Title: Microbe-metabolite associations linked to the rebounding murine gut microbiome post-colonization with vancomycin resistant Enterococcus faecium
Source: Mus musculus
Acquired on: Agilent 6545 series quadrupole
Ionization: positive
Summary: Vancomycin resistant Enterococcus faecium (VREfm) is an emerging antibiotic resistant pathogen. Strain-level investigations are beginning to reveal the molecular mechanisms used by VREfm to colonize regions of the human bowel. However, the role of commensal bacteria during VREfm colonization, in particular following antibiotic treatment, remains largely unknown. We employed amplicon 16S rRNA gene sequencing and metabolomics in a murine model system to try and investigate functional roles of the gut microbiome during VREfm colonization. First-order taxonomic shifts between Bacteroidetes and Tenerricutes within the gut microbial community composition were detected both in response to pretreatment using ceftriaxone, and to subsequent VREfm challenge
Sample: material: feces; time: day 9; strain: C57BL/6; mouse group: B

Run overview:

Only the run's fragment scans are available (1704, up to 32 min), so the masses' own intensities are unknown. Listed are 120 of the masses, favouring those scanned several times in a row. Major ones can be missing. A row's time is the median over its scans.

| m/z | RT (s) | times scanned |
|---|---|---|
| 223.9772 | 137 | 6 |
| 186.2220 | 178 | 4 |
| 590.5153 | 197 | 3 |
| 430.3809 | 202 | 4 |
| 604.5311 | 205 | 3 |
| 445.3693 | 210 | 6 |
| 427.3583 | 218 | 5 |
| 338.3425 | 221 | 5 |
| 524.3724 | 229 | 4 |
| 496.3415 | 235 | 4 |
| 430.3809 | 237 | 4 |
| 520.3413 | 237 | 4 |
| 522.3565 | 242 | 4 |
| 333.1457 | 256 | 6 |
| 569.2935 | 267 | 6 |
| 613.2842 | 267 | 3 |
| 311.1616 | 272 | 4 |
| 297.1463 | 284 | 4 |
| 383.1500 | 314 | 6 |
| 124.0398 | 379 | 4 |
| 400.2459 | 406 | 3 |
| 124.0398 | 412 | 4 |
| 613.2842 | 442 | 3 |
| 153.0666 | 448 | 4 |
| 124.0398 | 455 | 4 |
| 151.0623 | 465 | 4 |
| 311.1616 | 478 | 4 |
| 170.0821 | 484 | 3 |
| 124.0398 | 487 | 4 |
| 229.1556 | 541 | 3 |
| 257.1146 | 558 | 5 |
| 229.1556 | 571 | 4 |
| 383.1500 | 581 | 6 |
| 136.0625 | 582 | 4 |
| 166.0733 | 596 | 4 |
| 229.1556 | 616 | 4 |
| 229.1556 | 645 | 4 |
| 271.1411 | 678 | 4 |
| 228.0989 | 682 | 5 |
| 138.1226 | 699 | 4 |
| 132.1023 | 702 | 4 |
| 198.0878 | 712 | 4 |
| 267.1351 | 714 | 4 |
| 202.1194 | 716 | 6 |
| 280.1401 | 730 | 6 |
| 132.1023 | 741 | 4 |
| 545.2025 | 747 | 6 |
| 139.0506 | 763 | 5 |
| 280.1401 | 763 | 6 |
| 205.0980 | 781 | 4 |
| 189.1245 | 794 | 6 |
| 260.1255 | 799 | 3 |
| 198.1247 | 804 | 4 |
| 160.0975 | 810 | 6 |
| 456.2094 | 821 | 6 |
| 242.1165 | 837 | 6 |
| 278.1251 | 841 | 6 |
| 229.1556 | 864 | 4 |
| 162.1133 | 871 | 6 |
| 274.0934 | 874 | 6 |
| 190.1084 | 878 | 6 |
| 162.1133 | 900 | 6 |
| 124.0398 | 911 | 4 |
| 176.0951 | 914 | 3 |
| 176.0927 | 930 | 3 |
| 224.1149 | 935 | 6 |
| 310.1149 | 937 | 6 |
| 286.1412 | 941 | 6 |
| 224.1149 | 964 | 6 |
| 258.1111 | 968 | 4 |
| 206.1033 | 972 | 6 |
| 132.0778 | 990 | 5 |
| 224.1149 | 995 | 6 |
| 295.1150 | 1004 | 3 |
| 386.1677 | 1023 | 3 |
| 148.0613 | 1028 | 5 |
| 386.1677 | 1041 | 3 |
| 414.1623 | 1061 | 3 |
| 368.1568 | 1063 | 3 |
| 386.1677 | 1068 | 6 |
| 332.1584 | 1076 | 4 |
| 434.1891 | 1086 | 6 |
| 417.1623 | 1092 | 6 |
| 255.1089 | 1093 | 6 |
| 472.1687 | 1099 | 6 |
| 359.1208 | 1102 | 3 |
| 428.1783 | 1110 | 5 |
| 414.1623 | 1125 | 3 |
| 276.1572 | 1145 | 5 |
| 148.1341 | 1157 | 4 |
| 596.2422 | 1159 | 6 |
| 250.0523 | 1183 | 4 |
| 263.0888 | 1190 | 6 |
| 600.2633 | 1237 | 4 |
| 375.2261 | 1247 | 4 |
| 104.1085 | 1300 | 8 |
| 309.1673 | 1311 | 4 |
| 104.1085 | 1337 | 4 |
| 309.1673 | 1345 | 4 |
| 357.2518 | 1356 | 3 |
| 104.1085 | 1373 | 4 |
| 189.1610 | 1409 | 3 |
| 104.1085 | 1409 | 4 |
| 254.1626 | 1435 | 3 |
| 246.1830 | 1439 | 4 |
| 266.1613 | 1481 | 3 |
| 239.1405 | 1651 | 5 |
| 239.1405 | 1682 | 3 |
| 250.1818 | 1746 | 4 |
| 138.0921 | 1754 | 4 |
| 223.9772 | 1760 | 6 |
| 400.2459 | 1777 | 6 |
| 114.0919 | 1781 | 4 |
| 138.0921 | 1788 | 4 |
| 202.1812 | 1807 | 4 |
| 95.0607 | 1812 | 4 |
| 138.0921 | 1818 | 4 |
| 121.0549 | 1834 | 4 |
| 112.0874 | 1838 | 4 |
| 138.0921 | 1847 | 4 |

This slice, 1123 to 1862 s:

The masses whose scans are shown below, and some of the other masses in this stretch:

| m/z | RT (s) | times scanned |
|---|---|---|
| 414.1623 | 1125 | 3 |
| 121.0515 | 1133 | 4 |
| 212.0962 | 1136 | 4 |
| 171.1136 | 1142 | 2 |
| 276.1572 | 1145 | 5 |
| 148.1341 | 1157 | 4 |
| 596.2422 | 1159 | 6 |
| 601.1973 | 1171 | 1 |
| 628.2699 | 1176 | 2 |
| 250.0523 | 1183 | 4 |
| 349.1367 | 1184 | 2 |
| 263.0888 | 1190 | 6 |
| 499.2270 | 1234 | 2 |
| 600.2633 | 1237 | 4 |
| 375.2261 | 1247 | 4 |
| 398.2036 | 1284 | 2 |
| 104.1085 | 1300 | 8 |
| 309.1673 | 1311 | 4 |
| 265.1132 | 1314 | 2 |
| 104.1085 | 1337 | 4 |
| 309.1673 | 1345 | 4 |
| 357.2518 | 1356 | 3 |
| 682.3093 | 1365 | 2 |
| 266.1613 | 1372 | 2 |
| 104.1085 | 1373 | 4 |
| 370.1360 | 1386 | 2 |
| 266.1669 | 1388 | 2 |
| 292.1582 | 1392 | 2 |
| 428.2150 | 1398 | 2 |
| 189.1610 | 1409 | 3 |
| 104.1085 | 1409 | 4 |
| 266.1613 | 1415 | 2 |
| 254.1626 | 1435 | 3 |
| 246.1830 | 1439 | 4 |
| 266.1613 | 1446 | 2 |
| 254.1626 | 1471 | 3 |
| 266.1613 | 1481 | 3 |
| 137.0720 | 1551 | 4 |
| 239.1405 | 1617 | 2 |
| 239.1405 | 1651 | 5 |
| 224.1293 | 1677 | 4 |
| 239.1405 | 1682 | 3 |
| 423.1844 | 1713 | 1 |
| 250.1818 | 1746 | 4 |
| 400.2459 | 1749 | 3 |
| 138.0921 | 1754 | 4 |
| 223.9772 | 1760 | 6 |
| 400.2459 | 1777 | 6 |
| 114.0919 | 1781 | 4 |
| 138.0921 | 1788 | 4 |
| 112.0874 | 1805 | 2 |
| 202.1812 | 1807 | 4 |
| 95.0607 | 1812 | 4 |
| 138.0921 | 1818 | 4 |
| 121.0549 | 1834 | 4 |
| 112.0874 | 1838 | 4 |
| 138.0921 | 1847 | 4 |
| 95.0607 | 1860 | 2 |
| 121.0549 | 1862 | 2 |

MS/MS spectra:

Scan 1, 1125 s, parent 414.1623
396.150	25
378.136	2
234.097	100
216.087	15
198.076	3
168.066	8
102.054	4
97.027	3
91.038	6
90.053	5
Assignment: Likely formula C15H27NO12 ([M+H]+, ion C15H28NO12+).
Annotated peaks:
  396.150: C15H26NO11+ loss of H2O
  234.097: C9H16NO6+
  168.066: C8H10NO3+
  102.054: C4H8NO2+
  91.038: C3H7O3+

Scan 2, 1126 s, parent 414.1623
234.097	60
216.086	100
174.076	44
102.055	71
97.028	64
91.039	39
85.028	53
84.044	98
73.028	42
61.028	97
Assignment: Likely formula C15H27NO12 ([M+H]+, ion C15H28NO12+).
Annotated peaks:
  234.097: C9H16NO6+
  216.086: C9H14NO5+
  174.076: C7H12NO4+
  102.055: C4H8NO2+
  97.028: C5H5O2+
  91.039: C3H7O3+
  85.028: C4H5O2+
  84.044: C4H6NO+
  73.028: C3H5O2+
  61.028: C2H5O2+

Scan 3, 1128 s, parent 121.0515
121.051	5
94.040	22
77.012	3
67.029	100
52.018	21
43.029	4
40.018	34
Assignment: C5H4N4, seen as [M+H]+. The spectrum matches Purine, c1ncc2nc[nH]c2n1 (MSI level 2). Class: Organoheterocyclic compounds / Imidazopyrimidines.
Annotated peaks:
  121.051: C5H5N4+ precursor
  94.040: C4H4N3+ loss of HCN
  67.029: C3H3N2+ loss of C2H2N2
  52.018: C3H2N+ loss of C2H3N3
  40.018: C2H2N+ loss of C3H3N3

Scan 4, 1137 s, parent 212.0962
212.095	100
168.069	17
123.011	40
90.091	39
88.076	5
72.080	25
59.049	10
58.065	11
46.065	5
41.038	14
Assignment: Ion formula C7H18NO4S+; adduct and structure open. Class: Organic sulfonic acids and derivatives.
Annotated peaks:
  212.095: C7H18NO4S+ precursor
  168.069: C5H14NO3S+ loss of C2H4O
  123.011: C3H7O3S+ loss of C4H11NO
  90.091: C4H12NO+
  88.076: C4H10NO+
  72.080: C4H10N+
  59.049: C3H7O+
  58.065: C3H8N+
  46.065: C2H8N+
  41.038: C3H5+

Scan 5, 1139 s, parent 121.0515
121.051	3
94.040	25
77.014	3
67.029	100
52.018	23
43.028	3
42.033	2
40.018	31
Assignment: Neutral formula C5H4N4 ([M+H]+); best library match Purine, SMILES c1ncnc2[nH]cnc12. Class: Organoheterocyclic compounds / Imidazopyrimidines.
Annotated peaks:
  121.051: C5H5N4+ precursor
  94.040: C4H4N3+ loss of HCN
  77.014: C4HN2+ loss of CH4N2
  67.029: C3H3N2+ loss of C2H2N2
  52.018: C3H2N+ loss of C2H3N3
  40.018: C2H2N+ loss of C3H3N3

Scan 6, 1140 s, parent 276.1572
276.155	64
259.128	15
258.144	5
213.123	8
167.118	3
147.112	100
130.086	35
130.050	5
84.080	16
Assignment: C11H21N3O5, [M+H]+, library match (level 2). SMILES NC(CCCCNC(=O)CCC(N)C(=O)O)C(=O)O. (Organic acids and derivatives > Carboxylic acids and derivatives).
Annotated peaks:
  276.155: C11H22N3O5+ precursor
  259.128: C11H19N2O5+ loss of NH3
  258.144: C11H20N3O4+ loss of H2O
  213.123: C10H17N2O3+ loss of CH5NO2
  167.118: C9H15N2O+
  147.112: C6H15N2O2+
  130.086: C6H12NO2+
  130.050: C5H8NO3+
  84.080: C5H10N+

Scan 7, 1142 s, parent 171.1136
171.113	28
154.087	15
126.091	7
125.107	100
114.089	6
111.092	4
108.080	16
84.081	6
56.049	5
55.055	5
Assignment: Likely formula C8H14N2O2 ([M+H]+, ion C8H15N2O2+).
Annotated peaks:
  171.113: C8H15N2O2+ precursor
  154.087: C8H12NO2+ loss of NH3
  126.091: C7H12NO+ loss of CH3NO
  125.107: C7H13N2+ loss of CH2O2
  108.080: C7H10N+ loss of CH5NO2
  84.081: C5H10N+ loss of C3H5NO2
  56.049: C3H6N+
  55.055: C4H7+

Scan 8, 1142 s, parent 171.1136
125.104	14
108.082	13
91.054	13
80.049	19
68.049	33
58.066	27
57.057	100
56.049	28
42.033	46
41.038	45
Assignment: Ion formula C8H15N2O2+; adduct and structure open.
Annotated peaks:
  91.054: C7H7+
  80.049: C5H6N+ loss of C3H9NO2
  68.049: C4H6N+
  58.066: C3H8N+
  56.049: C3H6N+
  42.033: C2H4N+
  41.038: C3H5+

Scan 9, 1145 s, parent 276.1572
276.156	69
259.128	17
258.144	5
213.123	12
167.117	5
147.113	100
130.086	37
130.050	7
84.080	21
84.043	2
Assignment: [M+H]+ of C11H21N3O5; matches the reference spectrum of NC(CCCCNC(=O)CCC(N)C(=O)O)C(=O)O. Compound class: Carboxylic acids and derivatives.
Annotated peaks:
  276.156: C11H22N3O5+ precursor
  259.128: C11H19N2O5+ loss of NH3
  258.144: C11H20N3O4+ loss of H2O
  213.123: C10H17N2O3+ loss of CH5NO2
  167.117: C9H15N2O+
  147.113: C6H15N2O2+
  130.086: C6H12NO2+
  130.050: C5H8NO3+
  84.080: C5H10N+

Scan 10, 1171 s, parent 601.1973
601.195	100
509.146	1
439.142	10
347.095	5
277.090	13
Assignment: [M+Na]+ of C21H38O18; a weak lead is OCC(O)COC1OC(CO)C(O)C(OC2OC(CO)C(OC3OC(CO)C(O)C(O)C3O)C(O)C2O)C1O or something close to it.
Annotated peaks:
  601.195: C21H38NaO18+ precursor
  509.146: C18H30NaO15+ loss of C3H8O3
  439.142: C15H28NaO13+
  347.095: C12H20NaO10+
  277.090: C9H18NaO8+

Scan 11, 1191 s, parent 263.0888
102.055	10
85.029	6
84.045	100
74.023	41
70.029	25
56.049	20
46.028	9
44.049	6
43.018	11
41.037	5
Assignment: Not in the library, but it fragments like spaglumic acid (CC(=O)NC(CC(=O)O)C(=O)NC(CCC(=O)O)C(=O)O) offset by -42.0106 = -C2H2O. Likely C9H14N2O7, observed as [M+H]+. The scaffold is a hypothesis.
Annotated peaks:
  102.055: C4H8NO2+
  84.045: C4H6NO+
  74.023: C2H4NO2+
  70.029: C3H4NO+
  56.049: C3H6N+
  46.028: CH4NO+

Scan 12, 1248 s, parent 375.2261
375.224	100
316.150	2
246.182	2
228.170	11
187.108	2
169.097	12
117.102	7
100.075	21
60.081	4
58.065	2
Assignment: Ion formula C16H31N4O6+; adduct and structure open. Class: Carboxylic acids and derivatives.
Annotated peaks:
  375.224: C16H31N4O6+ precursor
  316.150: C13H22N3O6+ loss of C3H9N
  246.182: C11H24N3O3+
  228.170: C11H22N3O2+
  187.108: C8H15N2O3+
  169.097: C8H13N2O2+
  117.102: C5H13N2O+
  100.075: C5H10NO+
  60.081: C3H10N+
  58.065: C3H8N+

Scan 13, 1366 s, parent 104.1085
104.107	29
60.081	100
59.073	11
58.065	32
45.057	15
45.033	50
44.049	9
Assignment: Ion formula C5H14NO+; adduct and structure open. Class: Organonitrogen compounds.
Annotated peaks:
  104.107: C5H14NO+ precursor
  60.081: C3H10N+ loss of C2H4O
  58.065: C3H8N+ loss of C2H6O
  45.033: C2H5O+ loss of C3H9N
  44.049: C2H6N+ loss of C3H8O

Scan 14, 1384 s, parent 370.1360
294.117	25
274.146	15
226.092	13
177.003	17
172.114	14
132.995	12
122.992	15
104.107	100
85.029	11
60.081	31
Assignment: Formula C13H23NO11 ([M+H]+), rings plus double bonds: 3. No structure assigned.
Annotated peaks:
  294.117: C11H20NO8+ loss of C2H4O3
  226.092: C7H16NO7+
  177.003: C5H5O7+
  104.107: C5H14NO+
  85.029: C4H5O2+
  60.081: C3H10N+

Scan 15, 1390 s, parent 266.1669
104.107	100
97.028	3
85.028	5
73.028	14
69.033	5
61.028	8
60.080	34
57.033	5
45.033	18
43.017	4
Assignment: Fragments with one fitting formula: 61.028 C2H5O2+, 60.080 C3H10N+, 45.033 C2H5O+.

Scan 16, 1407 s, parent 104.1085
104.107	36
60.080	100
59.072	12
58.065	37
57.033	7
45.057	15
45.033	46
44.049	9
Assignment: Ion formula C5H14NO+; adduct and structure open. Class: Organonitrogen compounds.
Annotated peaks:
  104.107: C5H14NO+ precursor
  60.080: C3H10N+ loss of C2H4O
  58.065: C3H8N+ loss of C2H6O
  57.033: C3H5O+
  45.033: C2H5O+ loss of C3H9N
  44.049: C2H6N+ loss of C3H8O

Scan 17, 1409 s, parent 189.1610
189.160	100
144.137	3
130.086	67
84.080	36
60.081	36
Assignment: Ion formula C9H21N2O2+; adduct and structure open. Class: Carboxylic acids and derivatives.
Annotated peaks:
  189.160: C9H21N2O2+ precursor
  130.086: C6H12NO2+ loss of C3H9N
  84.080: C5H10N+
  60.081: C3H10N+

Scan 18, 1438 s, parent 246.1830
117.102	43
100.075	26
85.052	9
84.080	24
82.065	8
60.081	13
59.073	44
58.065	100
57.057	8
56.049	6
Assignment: [M]+ of C11H24N3O3; best candidate, uncertain: C[N+](C)(C)CC(=O)NCCCCC(N)C(=O)O. Class: Carboxylic acids and derivatives.
Annotated peaks:
  117.102: C5H13N2O+
  100.075: C5H10NO+
  84.080: C5H10N+
  82.065: C5H8N+
  60.081: C3H10N+
  58.065: C3H8N+
  56.049: C3H6N+
Candidates for C11H24N3O3 [M]+, with the chance of each:
  C[N+](C)(C)CC(=O)NCCCCC(N)C(=O)O (61%)
  C[N+](C)(C)CC(=O)NC(CCCCN)C(=O)O (in silico) (5%)
  not listed (34%)

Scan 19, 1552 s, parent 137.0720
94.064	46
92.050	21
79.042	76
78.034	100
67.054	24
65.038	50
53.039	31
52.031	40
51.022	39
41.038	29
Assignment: Ion formula C7H9N2O+; adduct and structure open. Class: Pyridines and derivatives.
Annotated peaks:
  94.064: C6H8N+ loss of HNCO
  79.042: C5H5N+•
  78.034: C5H4N+ loss of C2H5NO
  67.054: C5H7+ loss of C2H2N2O
  65.038: C5H5+ loss of C2H4N2O
  53.039: C4H5+ loss of C3H4N2O
  51.022: C4H3+ loss of C3H6N2O
  41.038: C3H5+ loss of C4H4N2O
Candidates for C7H9N2O [M]+, with the chance of each:
  1-Methylnicotinamide, C[n+]1cccc(C(N)=O)c1 (28%)
  1-methylpyridin-1-ium-4-carboxamide, C[n+]1ccc(C(N)=O)cc1 (4%)
  not listed (68%)

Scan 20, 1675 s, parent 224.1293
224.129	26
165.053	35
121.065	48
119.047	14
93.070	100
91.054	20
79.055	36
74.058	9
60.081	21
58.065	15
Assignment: Ion formula C12H18NO3+; adduct and structure open. A better scan would help confirm this.
Annotated peaks:
  224.129: C12H18NO3+ precursor
  121.065: C8H9O+
  93.070: C7H9+
  91.054: C7H7+
  79.055: C6H7+
  60.081: C3H10N+
  58.065: C3H8N+

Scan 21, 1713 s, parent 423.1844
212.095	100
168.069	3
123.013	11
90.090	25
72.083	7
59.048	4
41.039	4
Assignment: Tentative composition C14H35N2O8S2+.
Annotated peaks:
  212.095: C7H18NO4S+
  123.013: C6H5NS+•
  90.090: C4H12NO+
  41.039: C3H5+

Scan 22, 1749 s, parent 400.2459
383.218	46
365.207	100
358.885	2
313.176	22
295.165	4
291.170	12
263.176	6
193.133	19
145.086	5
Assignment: Likely formula C19H30N2O6 ([M+NH4]+, ion C19H34N3O6+).
Annotated peaks:
  383.218: C19H31N2O6+ loss of NH3
  365.207: C19H29N2O5+ loss of H2O + NH3
  313.176: C15H25N2O5+ loss of C4H9NO
  295.165: C15H23N2O4+
  291.170: C16H23N2O3+
  263.176: C15H23N2O2+
  193.133: C11H17N2O+
  145.086: C7H13O3+

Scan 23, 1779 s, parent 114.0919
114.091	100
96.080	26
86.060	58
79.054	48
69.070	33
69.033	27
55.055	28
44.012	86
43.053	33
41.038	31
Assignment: C6H11NO, [M+H]+: Caprolactam or an isomer (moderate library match). C1CCCCNC1=O The spectrum does not separate it from Cyclohexanone oxime (ON=C1CCCCC1). Belongs to Lactams.
Annotated peaks:
  114.091: C6H12NO+ precursor
  96.080: C6H10N+ loss of H2O
  79.054: C6H7+ loss of H2O + NH3
  69.070: C5H9+ loss of CH3NO
  55.055: C4H7+ loss of C2H5NO
  44.012: CH2NO+ loss of C5H10
  43.053: C3H7+ loss of C3H5NO
  41.038: C3H5+ loss of C3H7NO

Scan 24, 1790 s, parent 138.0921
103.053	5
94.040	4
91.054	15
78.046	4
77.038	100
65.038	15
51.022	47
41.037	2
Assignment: Ion formula C8H12NO+; adduct and structure open. Class: Benzene and substituted derivatives.
Annotated peaks:
  91.054: C7H7+ loss of CH5NO
  77.038: C6H5+ loss of C2H7NO
  65.038: C5H5+ loss of C3H7NO
  51.022: C4H3+ loss of C4H9NO

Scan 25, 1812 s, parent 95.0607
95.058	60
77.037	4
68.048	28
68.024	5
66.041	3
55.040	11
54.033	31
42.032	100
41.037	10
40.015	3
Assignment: Losses from the precursor: HCN to 68.048.

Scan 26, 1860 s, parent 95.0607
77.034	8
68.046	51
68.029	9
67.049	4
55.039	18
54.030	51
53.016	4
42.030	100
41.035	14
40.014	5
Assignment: Ion formula C5H7N2+; adduct and structure open. A better scan would help confirm this. Much of the strong signal is not assigned to this ion.

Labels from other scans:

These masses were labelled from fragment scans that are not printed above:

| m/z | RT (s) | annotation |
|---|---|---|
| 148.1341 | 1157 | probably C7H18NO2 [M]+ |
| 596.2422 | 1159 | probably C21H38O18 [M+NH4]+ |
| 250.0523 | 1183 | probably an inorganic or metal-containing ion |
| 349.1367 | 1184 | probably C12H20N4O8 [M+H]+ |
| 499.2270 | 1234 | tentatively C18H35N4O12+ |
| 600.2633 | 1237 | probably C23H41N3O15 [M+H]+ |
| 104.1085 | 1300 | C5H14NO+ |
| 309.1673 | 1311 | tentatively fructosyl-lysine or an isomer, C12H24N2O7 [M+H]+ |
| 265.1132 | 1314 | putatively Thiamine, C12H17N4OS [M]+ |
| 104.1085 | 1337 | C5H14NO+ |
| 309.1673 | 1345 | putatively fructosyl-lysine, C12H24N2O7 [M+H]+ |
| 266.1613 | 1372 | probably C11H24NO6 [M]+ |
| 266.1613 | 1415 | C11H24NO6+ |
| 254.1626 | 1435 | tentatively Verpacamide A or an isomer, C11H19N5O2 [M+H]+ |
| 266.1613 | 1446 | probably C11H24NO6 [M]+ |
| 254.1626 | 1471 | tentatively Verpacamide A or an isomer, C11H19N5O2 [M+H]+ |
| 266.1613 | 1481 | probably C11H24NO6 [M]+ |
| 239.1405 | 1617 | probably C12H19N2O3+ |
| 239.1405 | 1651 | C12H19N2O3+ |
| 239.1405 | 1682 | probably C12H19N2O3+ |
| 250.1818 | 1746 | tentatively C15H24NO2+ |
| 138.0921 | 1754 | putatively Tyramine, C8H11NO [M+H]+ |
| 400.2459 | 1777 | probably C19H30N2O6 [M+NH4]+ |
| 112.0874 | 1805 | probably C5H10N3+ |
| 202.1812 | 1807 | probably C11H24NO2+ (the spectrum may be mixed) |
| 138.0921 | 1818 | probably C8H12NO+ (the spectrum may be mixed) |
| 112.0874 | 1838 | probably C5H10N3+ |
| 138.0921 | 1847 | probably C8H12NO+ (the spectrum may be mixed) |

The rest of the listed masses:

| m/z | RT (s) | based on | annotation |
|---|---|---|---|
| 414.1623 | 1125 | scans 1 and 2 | probably C15H27NO12 [M+H]+ |
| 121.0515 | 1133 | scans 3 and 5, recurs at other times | putatively Purine, C5H4N4 [M+H]+ (perhaps background, or a peak's tail) |
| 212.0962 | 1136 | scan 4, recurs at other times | C7H18NO4S+ (perhaps background, or a peak's tail) |
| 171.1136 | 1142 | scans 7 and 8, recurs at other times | probably C8H14N2O2 [M+H]+ (perhaps background, or a peak's tail) |
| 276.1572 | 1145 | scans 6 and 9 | putatively NC(CCCCNC(=O)CCC(N)C(=O)O)C(=O)O, C11H21N3O5 [M+H]+ |
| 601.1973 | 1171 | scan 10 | tentatively OCC(O)COC1OC(CO)C(O)C(OC2OC(CO)C(OC3OC(CO)C(O)C(O)C3O)C(O)C2O)C1O or an isomer, C21H38O18 [M+Na]+ |
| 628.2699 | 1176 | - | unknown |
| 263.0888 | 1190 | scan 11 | probably C9H14N2O7 [M+H]+ |
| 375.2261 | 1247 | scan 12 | C16H31N4O6+ |
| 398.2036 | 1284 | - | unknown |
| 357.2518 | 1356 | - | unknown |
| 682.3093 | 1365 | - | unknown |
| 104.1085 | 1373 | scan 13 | C5H14NO+ |
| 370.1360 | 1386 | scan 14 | probably C13H23NO11 [M+H]+ |
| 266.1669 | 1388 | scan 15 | unknown |
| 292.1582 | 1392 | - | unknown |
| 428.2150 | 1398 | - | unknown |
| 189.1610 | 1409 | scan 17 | C9H21N2O2+ |
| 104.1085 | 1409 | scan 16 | C5H14NO+ |
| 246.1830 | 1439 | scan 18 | tentatively C[N+](C)(C)CC(=O)NCCCCC(N)C(=O)O, C11H24N3O3 [M]+ |
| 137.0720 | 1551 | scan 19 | C7H9N2O+ |
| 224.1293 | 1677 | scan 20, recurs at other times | probably C12H18NO3+ (perhaps background, or a peak's tail) |
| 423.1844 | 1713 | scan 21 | tentatively C14H35N2O8S2+ |
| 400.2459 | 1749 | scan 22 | probably C19H30N2O6 [M+NH4]+ |
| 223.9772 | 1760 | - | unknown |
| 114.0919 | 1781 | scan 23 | tentatively Caprolactam or an isomer, C6H11NO [M+H]+, usually a lab contaminant |
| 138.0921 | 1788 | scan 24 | C8H12NO+ |
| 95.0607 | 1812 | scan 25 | unknown |
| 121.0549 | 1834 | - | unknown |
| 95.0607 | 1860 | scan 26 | probably C5H7N2+ (the spectrum may be mixed) |
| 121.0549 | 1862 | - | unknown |